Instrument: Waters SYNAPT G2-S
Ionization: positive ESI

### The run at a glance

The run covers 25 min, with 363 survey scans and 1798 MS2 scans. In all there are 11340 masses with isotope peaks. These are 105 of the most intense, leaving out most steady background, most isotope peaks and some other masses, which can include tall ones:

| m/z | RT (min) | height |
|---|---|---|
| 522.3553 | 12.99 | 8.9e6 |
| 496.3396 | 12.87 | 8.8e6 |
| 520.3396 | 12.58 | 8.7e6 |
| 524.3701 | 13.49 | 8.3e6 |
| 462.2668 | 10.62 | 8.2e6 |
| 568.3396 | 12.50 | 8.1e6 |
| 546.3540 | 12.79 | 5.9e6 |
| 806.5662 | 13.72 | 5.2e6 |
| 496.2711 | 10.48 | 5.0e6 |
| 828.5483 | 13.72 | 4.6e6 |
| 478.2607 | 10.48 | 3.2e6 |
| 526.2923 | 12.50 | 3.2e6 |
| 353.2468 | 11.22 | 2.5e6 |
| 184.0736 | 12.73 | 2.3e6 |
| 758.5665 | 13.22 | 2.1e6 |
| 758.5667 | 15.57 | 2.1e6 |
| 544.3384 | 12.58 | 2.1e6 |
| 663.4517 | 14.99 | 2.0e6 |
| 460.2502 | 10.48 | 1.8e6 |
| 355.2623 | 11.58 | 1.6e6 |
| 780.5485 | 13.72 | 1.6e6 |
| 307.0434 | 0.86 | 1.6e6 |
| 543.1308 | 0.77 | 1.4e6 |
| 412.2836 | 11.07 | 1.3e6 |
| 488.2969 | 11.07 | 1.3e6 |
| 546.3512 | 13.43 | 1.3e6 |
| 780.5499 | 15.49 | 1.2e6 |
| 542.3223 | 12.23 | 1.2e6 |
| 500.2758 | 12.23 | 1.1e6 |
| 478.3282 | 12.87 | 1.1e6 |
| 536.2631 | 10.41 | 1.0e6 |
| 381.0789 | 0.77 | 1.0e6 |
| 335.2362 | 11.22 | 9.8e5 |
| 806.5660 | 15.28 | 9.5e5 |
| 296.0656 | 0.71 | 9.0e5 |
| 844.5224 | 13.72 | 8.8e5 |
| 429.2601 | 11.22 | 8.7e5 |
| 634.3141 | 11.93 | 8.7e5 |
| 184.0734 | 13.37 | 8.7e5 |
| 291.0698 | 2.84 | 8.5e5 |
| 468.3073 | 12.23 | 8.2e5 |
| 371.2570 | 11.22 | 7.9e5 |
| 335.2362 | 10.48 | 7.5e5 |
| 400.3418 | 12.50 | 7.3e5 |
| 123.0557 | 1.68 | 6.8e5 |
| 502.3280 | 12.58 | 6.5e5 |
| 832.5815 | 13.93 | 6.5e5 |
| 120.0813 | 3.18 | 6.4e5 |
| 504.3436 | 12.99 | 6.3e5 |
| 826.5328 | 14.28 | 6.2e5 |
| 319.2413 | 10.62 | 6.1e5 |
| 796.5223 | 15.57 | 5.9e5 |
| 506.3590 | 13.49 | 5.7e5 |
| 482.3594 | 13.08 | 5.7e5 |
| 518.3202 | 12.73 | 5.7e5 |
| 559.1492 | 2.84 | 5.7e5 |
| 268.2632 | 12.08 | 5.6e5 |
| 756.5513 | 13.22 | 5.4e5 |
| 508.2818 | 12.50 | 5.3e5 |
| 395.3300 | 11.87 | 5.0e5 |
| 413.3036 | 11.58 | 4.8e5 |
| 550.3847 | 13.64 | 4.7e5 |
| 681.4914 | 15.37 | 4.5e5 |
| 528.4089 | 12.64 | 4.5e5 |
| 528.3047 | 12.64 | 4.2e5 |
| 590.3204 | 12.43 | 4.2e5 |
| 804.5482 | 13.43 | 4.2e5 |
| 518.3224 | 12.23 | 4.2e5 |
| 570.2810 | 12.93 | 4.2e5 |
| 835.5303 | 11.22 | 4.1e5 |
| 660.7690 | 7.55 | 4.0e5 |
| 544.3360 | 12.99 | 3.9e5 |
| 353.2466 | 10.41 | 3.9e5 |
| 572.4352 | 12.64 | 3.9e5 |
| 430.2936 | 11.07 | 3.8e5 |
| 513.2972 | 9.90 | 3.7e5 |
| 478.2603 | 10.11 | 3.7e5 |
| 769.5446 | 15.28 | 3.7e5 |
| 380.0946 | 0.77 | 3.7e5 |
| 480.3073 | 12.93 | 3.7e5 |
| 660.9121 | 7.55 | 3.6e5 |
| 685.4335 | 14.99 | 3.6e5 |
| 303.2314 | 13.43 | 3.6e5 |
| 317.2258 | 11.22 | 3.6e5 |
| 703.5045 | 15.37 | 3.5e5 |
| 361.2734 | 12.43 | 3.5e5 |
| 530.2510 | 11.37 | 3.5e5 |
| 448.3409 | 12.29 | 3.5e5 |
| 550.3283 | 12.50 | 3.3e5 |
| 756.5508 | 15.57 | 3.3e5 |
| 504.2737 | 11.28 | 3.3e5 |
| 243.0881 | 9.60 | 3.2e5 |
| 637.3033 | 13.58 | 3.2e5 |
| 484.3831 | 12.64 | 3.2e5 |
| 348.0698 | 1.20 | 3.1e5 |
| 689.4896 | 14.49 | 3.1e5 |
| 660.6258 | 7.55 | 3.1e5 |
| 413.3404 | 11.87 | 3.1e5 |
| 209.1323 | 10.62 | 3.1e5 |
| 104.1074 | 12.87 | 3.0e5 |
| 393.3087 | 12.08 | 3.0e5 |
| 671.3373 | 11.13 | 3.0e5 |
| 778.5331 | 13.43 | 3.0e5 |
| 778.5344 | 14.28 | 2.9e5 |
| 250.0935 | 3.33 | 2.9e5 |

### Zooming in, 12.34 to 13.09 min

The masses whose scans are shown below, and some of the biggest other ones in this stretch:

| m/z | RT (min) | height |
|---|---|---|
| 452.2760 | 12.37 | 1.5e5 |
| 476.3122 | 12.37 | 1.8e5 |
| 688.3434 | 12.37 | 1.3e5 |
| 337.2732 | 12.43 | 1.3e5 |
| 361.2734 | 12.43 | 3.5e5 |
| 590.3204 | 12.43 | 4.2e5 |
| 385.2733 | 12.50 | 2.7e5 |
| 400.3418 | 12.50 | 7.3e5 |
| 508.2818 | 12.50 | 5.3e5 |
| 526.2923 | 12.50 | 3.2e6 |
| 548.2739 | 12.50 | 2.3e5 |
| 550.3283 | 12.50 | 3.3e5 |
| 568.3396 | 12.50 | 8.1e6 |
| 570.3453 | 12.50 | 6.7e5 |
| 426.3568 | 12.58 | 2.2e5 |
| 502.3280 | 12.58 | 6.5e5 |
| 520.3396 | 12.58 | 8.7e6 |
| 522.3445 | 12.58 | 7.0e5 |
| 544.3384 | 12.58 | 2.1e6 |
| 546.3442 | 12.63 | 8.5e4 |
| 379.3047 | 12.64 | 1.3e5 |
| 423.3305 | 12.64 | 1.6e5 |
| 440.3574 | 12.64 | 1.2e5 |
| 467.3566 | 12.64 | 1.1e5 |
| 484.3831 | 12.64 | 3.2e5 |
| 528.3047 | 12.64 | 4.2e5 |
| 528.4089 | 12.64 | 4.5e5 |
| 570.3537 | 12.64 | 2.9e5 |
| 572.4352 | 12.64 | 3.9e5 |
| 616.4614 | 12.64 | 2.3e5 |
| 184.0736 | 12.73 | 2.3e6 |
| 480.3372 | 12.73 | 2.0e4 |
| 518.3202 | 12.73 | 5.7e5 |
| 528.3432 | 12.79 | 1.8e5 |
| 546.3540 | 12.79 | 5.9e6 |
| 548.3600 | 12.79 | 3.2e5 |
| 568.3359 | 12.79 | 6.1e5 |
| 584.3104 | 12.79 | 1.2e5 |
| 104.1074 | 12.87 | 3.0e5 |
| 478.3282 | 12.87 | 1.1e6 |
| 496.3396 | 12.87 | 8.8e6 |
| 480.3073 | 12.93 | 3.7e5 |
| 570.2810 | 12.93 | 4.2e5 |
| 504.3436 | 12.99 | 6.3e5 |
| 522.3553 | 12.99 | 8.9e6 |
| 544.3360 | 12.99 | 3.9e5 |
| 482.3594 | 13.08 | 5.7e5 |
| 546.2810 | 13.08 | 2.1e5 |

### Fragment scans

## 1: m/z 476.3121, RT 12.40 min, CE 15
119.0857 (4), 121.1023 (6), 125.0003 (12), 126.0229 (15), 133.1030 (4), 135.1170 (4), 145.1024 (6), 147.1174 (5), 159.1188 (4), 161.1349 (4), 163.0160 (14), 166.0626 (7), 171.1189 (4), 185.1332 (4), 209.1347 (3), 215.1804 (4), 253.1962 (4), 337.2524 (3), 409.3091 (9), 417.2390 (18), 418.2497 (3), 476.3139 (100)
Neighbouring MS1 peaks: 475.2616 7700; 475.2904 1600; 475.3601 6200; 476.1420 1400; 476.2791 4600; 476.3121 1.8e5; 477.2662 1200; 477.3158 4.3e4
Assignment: Ion formula probably C24H47NO6P+.
Peak assignments: 119.0857 C9H11+; 121.1023 C9H13+; 125.0003 C2H6O4P+; 135.1170 C10H15+; 145.1024 C11H13+; 147.1174 C11H15+; 163.0160 C5H8O4P+; 166.0626 C5H13NO3P+; 185.1332 C14H17+; 215.1804 C16H23+; 253.1962 C19H25+; 337.2524 C17H38O4P+; 409.3091 C21H46O5P+; 476.3139 C24H47NO6P+ (precursor)

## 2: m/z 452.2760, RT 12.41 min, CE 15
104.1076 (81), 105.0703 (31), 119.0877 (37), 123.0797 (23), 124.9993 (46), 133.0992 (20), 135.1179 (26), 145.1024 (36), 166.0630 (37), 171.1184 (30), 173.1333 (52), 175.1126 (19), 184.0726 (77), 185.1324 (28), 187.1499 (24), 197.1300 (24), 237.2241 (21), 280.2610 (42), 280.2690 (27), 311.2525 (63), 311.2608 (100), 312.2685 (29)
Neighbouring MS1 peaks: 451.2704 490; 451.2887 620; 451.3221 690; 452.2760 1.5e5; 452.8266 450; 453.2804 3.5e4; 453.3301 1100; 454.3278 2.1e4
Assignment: The ion is C21H43NO7P+. Class: Glycerophospholipids. This scan alone may not settle the call.
Peak assignments: 104.1076 C5H14NO+; 105.0703 C8H9+; 124.9993 C2H6O4P+; 135.1179 C10H15+; 145.1024 C11H13+; 166.0630 C5H13NO3P+; 173.1333 C13H17+; 175.1126 C12H15O+; 185.1324 C14H17+; 197.1300 C8H22O3P+

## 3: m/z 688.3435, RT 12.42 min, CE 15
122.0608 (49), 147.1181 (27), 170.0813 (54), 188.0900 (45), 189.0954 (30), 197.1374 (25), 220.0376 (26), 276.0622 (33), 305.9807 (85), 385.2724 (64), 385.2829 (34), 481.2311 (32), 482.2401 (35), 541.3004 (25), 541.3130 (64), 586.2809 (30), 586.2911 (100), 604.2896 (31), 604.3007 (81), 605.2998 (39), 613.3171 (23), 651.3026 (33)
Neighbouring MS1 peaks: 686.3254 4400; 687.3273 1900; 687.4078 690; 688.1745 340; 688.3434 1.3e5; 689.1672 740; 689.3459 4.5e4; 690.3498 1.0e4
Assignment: Tentatively CCC=CCC=CCC=CCC=CCC=CCC=CCCC(=O)OC(CO)COP(=O)(O)OCCNCC1(O)OCC(O)C(O)C1O or a related isomer (C33H54NO12P, [M+H]+). This scan alone may not settle the call.
Possible structures for C33H54NO12P [M+H]+ (probability): 0.27 CCC=CCC=CCC=CCC=CCC=CCC=CCCC(=O)OC(CO)COP(=O)(O)OCCNCC1(O)OCC(O)C(O)C1O; 0.24 CCC=CCC=CCC=CCC=CCC=CCC=CCCC(=O)OCC(O)COP(=O)(O)OCCNCC1(O)OCC(O)C(O)C1O; 0.49 none of these
Peak assignments: 122.0608 C7H8NO+; 147.1181 C11H15+; 170.0813 C8H12NO3+; 220.0376 C7H11NO5P+; 385.2724 C18H42O6P+; 482.2401 C24H36NO9+; 541.3130 C25H50O10P+; 586.2809 C28H45NO10P+; 586.2911 C29H47O10P+•; 604.2896 C28H47NO11P+; 604.3007 C29H49O11P+•; 613.3171 C31H50O10P+

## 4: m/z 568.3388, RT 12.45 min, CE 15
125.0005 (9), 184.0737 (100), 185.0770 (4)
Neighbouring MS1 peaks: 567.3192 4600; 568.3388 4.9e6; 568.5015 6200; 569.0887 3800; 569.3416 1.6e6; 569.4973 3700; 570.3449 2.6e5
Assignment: Probably LPC 22:6, C30H50NO7P, as [M+H]+.
Peak assignments: 125.0005 C2H6O4P+; 184.0737 C5H15NO4P+

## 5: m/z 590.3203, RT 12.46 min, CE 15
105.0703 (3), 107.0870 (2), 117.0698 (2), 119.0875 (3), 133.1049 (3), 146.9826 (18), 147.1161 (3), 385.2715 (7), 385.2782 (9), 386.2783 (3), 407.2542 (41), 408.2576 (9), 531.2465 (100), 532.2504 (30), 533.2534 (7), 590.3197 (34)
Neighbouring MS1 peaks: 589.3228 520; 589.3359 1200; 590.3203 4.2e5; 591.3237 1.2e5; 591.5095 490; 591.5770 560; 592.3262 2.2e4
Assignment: Appears at about the same time as scan 4, and the two masses fit one molecule, C30H50NO7P, as [M+H]+ there and [M+Na]+ here. So this ion is probably C30H50NNaO7P+.

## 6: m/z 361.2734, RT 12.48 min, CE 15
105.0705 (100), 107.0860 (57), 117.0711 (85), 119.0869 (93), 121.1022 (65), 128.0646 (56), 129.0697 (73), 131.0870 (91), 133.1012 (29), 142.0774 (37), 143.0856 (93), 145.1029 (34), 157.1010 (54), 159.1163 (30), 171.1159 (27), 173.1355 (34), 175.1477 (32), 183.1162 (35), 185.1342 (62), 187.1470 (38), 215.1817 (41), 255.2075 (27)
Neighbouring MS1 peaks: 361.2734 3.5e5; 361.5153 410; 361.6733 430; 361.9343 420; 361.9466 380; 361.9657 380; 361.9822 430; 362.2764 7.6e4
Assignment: Ion formula probably C23H37O3+. This scan alone may not settle the call.

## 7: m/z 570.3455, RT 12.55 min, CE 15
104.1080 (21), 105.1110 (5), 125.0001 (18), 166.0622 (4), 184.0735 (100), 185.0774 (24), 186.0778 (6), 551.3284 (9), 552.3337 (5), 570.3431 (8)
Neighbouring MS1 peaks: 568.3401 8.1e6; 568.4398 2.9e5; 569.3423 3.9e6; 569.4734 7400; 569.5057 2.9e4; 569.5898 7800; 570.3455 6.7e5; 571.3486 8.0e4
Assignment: Tentatively the lipid LPC 22:6 (C30H50NO7P, [M+H]+). What was isolated is the M+2 isotope of that ion.

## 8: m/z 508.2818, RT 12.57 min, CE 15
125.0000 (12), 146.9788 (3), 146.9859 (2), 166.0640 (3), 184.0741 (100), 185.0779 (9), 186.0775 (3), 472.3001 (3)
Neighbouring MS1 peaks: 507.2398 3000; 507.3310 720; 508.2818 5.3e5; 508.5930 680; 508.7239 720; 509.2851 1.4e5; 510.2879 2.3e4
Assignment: Ion formula probably C27H43NO6P+. This ion alone may not settle the call.
Peak assignments: 125.0000 C2H6O4P+; 184.0741 C5H15NO4P+

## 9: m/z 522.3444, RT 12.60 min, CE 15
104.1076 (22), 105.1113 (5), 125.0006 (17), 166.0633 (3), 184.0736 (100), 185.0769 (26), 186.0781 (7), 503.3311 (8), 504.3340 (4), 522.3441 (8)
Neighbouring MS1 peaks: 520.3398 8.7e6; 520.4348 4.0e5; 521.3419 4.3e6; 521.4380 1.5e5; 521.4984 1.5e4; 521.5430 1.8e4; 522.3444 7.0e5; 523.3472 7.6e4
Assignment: Probably LPC 18:2, C26H50NO7P, as [M+H]+. What was isolated is the M+2 isotope of that ion.

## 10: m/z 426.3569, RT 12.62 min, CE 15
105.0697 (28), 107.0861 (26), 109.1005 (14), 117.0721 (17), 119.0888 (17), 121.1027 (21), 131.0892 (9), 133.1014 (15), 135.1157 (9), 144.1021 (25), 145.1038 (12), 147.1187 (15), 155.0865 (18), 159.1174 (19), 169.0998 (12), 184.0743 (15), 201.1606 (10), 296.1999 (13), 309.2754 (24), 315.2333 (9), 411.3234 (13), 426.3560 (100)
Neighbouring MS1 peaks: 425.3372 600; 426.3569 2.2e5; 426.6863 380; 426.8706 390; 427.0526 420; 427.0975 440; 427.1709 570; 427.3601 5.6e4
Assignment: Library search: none. Ranked ion formulas (unconfirmed): C25H48NO4+, score 0.70. The first would be C25H47NO4 as [M+H]+. If C25H48NO4+: peaks explained: 159.1174 C12H15+, 155.0865 C12H11+, 144.1021 C7H14NO2+, 133.1014 C10H13+, 107.0861 C8H11+, 105.0697 C8H9+.

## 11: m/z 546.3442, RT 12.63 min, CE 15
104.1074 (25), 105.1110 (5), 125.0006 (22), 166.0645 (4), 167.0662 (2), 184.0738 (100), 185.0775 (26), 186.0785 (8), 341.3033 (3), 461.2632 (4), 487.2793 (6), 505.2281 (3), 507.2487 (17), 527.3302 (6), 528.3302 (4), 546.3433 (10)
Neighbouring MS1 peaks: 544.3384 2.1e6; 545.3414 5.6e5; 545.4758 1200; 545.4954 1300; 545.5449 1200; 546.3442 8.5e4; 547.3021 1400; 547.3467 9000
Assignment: Probably LPC 20:4, C28H50NO7P, as [M+H]+. What was isolated is the M+2 isotope of that ion.

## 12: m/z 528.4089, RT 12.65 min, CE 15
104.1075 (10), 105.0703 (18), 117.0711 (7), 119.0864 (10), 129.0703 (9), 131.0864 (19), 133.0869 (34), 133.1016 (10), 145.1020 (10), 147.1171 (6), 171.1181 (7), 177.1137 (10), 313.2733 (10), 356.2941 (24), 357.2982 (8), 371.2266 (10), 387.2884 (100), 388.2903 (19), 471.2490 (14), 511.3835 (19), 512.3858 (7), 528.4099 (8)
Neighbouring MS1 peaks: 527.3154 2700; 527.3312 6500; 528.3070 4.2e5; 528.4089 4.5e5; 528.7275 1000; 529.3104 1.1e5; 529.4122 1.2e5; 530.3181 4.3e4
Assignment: The ion is C26H58NO9+. This scan alone may not settle the call. Much of the strong signal is not assigned to this ion. The spectrum may be mixed.

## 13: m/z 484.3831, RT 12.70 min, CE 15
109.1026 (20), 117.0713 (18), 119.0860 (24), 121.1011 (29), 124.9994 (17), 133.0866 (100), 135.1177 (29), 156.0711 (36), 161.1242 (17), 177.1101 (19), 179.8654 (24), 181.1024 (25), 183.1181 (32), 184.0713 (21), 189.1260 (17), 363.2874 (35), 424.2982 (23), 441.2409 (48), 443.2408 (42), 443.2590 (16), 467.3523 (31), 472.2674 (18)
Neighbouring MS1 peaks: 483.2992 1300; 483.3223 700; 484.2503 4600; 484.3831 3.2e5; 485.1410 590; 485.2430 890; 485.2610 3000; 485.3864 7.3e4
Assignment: The ion is C24H54NO8+. This scan alone may not settle the call. Much of the strong signal is not assigned to this ion.

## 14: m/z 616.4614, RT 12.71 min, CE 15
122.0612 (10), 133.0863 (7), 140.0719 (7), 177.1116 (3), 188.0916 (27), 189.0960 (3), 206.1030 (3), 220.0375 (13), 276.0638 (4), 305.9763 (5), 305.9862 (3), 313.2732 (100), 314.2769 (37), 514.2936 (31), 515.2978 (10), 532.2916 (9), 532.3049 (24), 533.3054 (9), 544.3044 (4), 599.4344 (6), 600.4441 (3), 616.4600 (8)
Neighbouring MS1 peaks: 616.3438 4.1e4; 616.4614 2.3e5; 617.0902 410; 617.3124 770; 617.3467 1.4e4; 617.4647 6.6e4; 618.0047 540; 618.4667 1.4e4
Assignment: The ion is C30H66NO11+. Class: Organooxygen compounds. This scan alone may not settle the call.
Peak assignments: 133.0863 C6H13O3+; 188.0916 C8H14NO4+; 313.2732 C19H37O3+; 616.4600 C30H66NO11+ (precursor)

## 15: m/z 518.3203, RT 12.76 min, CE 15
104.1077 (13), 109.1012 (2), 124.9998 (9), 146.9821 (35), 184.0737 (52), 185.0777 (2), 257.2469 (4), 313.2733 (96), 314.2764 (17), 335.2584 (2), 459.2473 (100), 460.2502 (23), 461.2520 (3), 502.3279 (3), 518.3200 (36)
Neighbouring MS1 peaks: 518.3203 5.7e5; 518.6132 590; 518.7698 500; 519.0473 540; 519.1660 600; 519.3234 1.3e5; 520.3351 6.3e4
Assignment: The ion is C24H50NNaO7P+. Class: Glycerophospholipids.
Peak assignments: 104.1077 C5H14NO+; 146.9821 C2H5NaO4P+; 313.2733 C19H37O3+; 518.3200 C24H50NNaO7P+ (precursor)

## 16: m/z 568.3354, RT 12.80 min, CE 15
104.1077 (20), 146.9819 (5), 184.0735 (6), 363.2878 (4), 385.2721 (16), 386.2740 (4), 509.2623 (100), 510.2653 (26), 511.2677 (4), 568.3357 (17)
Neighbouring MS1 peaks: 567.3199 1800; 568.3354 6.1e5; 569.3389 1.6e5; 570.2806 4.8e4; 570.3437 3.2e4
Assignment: Ion formula probably C28H52NNaO7P+.

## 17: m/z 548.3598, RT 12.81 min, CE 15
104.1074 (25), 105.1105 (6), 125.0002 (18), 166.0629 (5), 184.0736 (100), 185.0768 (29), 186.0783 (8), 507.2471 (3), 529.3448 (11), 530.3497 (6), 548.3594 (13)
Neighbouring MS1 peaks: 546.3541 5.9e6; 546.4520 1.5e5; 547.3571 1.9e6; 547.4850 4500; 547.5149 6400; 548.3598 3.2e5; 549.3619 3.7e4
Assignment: Ion formula probably C28H53NO7P+. What was isolated is the M+2 isotope of that ion.

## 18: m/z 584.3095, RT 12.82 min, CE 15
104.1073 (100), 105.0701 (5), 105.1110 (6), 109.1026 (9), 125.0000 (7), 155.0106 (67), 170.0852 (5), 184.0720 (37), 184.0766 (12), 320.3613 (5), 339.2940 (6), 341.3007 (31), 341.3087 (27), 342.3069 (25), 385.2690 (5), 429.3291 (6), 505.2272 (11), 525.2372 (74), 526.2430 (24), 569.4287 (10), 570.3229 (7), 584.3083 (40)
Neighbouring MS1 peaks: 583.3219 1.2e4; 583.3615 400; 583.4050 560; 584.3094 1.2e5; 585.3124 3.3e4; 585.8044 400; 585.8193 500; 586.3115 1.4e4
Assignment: Elutes with scan 16, and the two masses fit one molecule, C28H52NO7P, as [M+Na]+ there and [M+K]+ here. Tentatively the lipid LPC 20:3 (C28H52NO7P, [M+K]+). This ion alone may not settle the call.
Peak assignments: 104.1073 C5H14NO+; 105.0701 C8H9+; 184.0766 C12H10NO+; 341.3087 C24H39N+•; 525.2372 C25H43KO7P+; 584.3083 C28H52KNO7P+ (precursor)

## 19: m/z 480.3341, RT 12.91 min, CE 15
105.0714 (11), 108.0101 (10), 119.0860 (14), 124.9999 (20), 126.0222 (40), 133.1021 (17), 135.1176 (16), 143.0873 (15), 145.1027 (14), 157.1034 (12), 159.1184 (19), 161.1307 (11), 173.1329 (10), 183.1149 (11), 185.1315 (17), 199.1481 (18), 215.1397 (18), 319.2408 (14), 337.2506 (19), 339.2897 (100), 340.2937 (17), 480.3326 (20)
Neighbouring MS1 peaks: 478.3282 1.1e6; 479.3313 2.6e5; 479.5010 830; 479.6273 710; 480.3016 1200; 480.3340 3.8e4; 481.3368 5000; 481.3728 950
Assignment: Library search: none. No confident formula. By mass alone: 173.1329 C13H17+, 135.1176 C10H15+, 133.1021 C10H13+, 119.0860 C9H11+.

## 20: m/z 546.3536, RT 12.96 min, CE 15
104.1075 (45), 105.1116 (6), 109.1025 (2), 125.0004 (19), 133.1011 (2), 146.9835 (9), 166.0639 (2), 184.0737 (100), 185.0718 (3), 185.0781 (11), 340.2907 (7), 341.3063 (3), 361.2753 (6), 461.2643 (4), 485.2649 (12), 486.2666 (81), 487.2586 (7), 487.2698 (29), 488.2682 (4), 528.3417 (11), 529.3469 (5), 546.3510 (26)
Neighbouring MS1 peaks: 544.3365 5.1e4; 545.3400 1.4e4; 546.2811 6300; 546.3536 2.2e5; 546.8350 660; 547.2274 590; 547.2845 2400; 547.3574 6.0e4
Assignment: Appears at about the same time as scan 18, and the two masses fit one molecule, C28H52NO7P, as [M+K]+ there and [M+H]+ here. From this scan alone: Ion formula probably C26H54NNaO7P+. The call may need more than this one scan.
Peak assignments: 104.1075 C5H14NO+; 361.2753 C23H37O3+; 528.3417 C26H52NNaO6P+; 546.3510 C26H54NNaO7P+ (precursor)

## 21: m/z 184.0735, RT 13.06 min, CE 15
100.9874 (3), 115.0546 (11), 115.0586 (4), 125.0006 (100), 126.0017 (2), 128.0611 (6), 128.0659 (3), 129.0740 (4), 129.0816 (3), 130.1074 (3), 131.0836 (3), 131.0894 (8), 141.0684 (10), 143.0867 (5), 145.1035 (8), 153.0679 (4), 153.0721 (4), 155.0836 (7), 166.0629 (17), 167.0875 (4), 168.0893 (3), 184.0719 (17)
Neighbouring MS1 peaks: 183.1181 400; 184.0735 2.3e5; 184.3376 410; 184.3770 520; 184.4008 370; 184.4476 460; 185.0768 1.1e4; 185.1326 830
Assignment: Ion formula probably C5H15NO4P+. Class: Organonitrogen compounds.
Peak assignments: 125.0006 C2H6O4P+; 141.0684 C4H14O3P+; 166.0629 C5H13NO3P+; 184.0719 C5H15NO4P+ (precursor)

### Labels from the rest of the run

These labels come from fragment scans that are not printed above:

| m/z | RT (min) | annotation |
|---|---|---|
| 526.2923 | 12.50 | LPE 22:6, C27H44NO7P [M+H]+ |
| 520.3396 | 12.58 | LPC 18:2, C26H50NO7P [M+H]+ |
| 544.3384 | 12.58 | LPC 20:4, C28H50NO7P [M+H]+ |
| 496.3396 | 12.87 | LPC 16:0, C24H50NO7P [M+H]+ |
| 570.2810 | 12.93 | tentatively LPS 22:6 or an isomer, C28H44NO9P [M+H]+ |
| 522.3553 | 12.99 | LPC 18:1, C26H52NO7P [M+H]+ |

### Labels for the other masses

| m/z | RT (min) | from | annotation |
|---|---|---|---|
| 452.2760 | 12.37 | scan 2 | probably C21H43NO7P+ |
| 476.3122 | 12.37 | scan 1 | tentatively C24H47NO6P+ |
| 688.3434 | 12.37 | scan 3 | tentatively CCC=CCC=CCC=CCC=CCC=CCC=CCCC(=O)OC(CO)COP(=O)(O)OCCNCC1(O)OCC(O)C(O)C1O or an isomer, C33H54NO12P [M+H]+ |
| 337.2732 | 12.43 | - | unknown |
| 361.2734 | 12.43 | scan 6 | tentatively C23H37O3+ |
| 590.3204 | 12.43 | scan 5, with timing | probably [M+Na]+ of the molecule that gives 568.3396 (likely LPC 22:6) |
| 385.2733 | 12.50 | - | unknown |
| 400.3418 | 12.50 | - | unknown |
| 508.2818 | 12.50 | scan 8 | tentatively C27H43NO6P+ |
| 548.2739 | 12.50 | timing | probably [M+Na]+ of the molecule that gives 526.2923 (LPE 22:6) |
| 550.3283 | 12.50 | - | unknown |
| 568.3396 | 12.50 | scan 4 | likely LPC 22:6, C30H50NO7P [M+H]+ |
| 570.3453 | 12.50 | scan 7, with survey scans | probably an isotope peak of 568.3396 |
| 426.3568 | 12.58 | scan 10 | unknown |
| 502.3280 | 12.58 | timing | probably [M+H-H2O]+ of the molecule that gives 520.3396 (LPC 18:2) |
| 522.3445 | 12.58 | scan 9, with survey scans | probably an isotope peak of 520.3396 |
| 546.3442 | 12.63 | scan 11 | perhaps an isotope peak of C28H51NO7P+ |
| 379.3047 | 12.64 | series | likely a PEG-type polymer or detergent, in a series 44.026 Da apart in neutral mass |
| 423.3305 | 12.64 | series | likely a PEG-type polymer or detergent, in a series 44.026 Da apart in neutral mass |
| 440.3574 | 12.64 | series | likely a PEG-type polymer or detergent, in a series 44.026 Da apart in neutral mass |
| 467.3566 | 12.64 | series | likely a PEG-type polymer or detergent, in a series 44.026 Da apart in neutral mass |
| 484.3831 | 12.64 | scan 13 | probably C24H54NO8+ (the spectrum may be mixed), in a PEG-type series, so probably a contaminant |
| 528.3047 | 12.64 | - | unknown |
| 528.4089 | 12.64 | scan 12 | probably C26H58NO9+ (the spectrum may be mixed), in a PEG-type series, so probably a contaminant |
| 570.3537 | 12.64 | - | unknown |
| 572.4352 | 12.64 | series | likely a PEG-type polymer or detergent, in a series 44.026 Da apart in neutral mass |
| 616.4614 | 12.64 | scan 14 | probably C30H66NO11+, in a PEG-type series, so probably a contaminant |
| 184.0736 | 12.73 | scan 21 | tentatively C5H15NO4P+ |
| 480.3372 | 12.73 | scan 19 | unknown |
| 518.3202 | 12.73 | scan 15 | C24H50NNaO7P+ |
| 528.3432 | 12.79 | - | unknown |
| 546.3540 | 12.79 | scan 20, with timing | tentatively C26H54NNaO7P+, though it may just be [M+H]+ of the molecule that gives 584.3104 (tentatively LPC 20:3) |
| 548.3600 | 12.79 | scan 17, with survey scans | probably an isotope peak of 546.3540 |
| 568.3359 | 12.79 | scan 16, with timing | probably [M+Na]+ of the molecule that gives 584.3104 (tentatively LPC 20:3) |
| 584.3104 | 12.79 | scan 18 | tentatively LPC 20:3, C28H52NO7P [M+K]+ |
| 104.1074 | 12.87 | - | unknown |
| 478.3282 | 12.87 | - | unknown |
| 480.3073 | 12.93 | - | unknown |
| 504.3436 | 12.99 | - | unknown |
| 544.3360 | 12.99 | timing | probably [M+Na]+ of the molecule that gives 522.3553 (LPC 18:1) |
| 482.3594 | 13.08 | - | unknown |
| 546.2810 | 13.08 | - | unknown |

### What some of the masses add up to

- At 12.50 min, 2 masses probably come from one molecule, likely LPC 22:6 (C30H50NO7P): 568.3396 [M+H]+ and 590.3204 [M+Na]+.
- At 12.50 min, 2 masses probably come from one molecule, LPE 22:6 (C27H44NO7P): 526.2923 [M+H]+ and 548.2739 [M+Na]+.
- At 12.58 min, 2 masses probably come from one molecule, LPC 18:2 (C26H50NO7P): 520.3396 [M+H]+ and 502.3280 [M+H-H2O]+.
- At 12.79 min, 2 masses probably come from one molecule, tentatively LPC 20:3 (C28H52NO7P): 584.3104 [M+K]+ and 568.3359 [M+Na]+.
- At 12.99 min, 2 masses probably come from one molecule, LPC 18:1 (C26H52NO7P): 522.3553 [M+H]+ and 544.3360 [M+Na]+.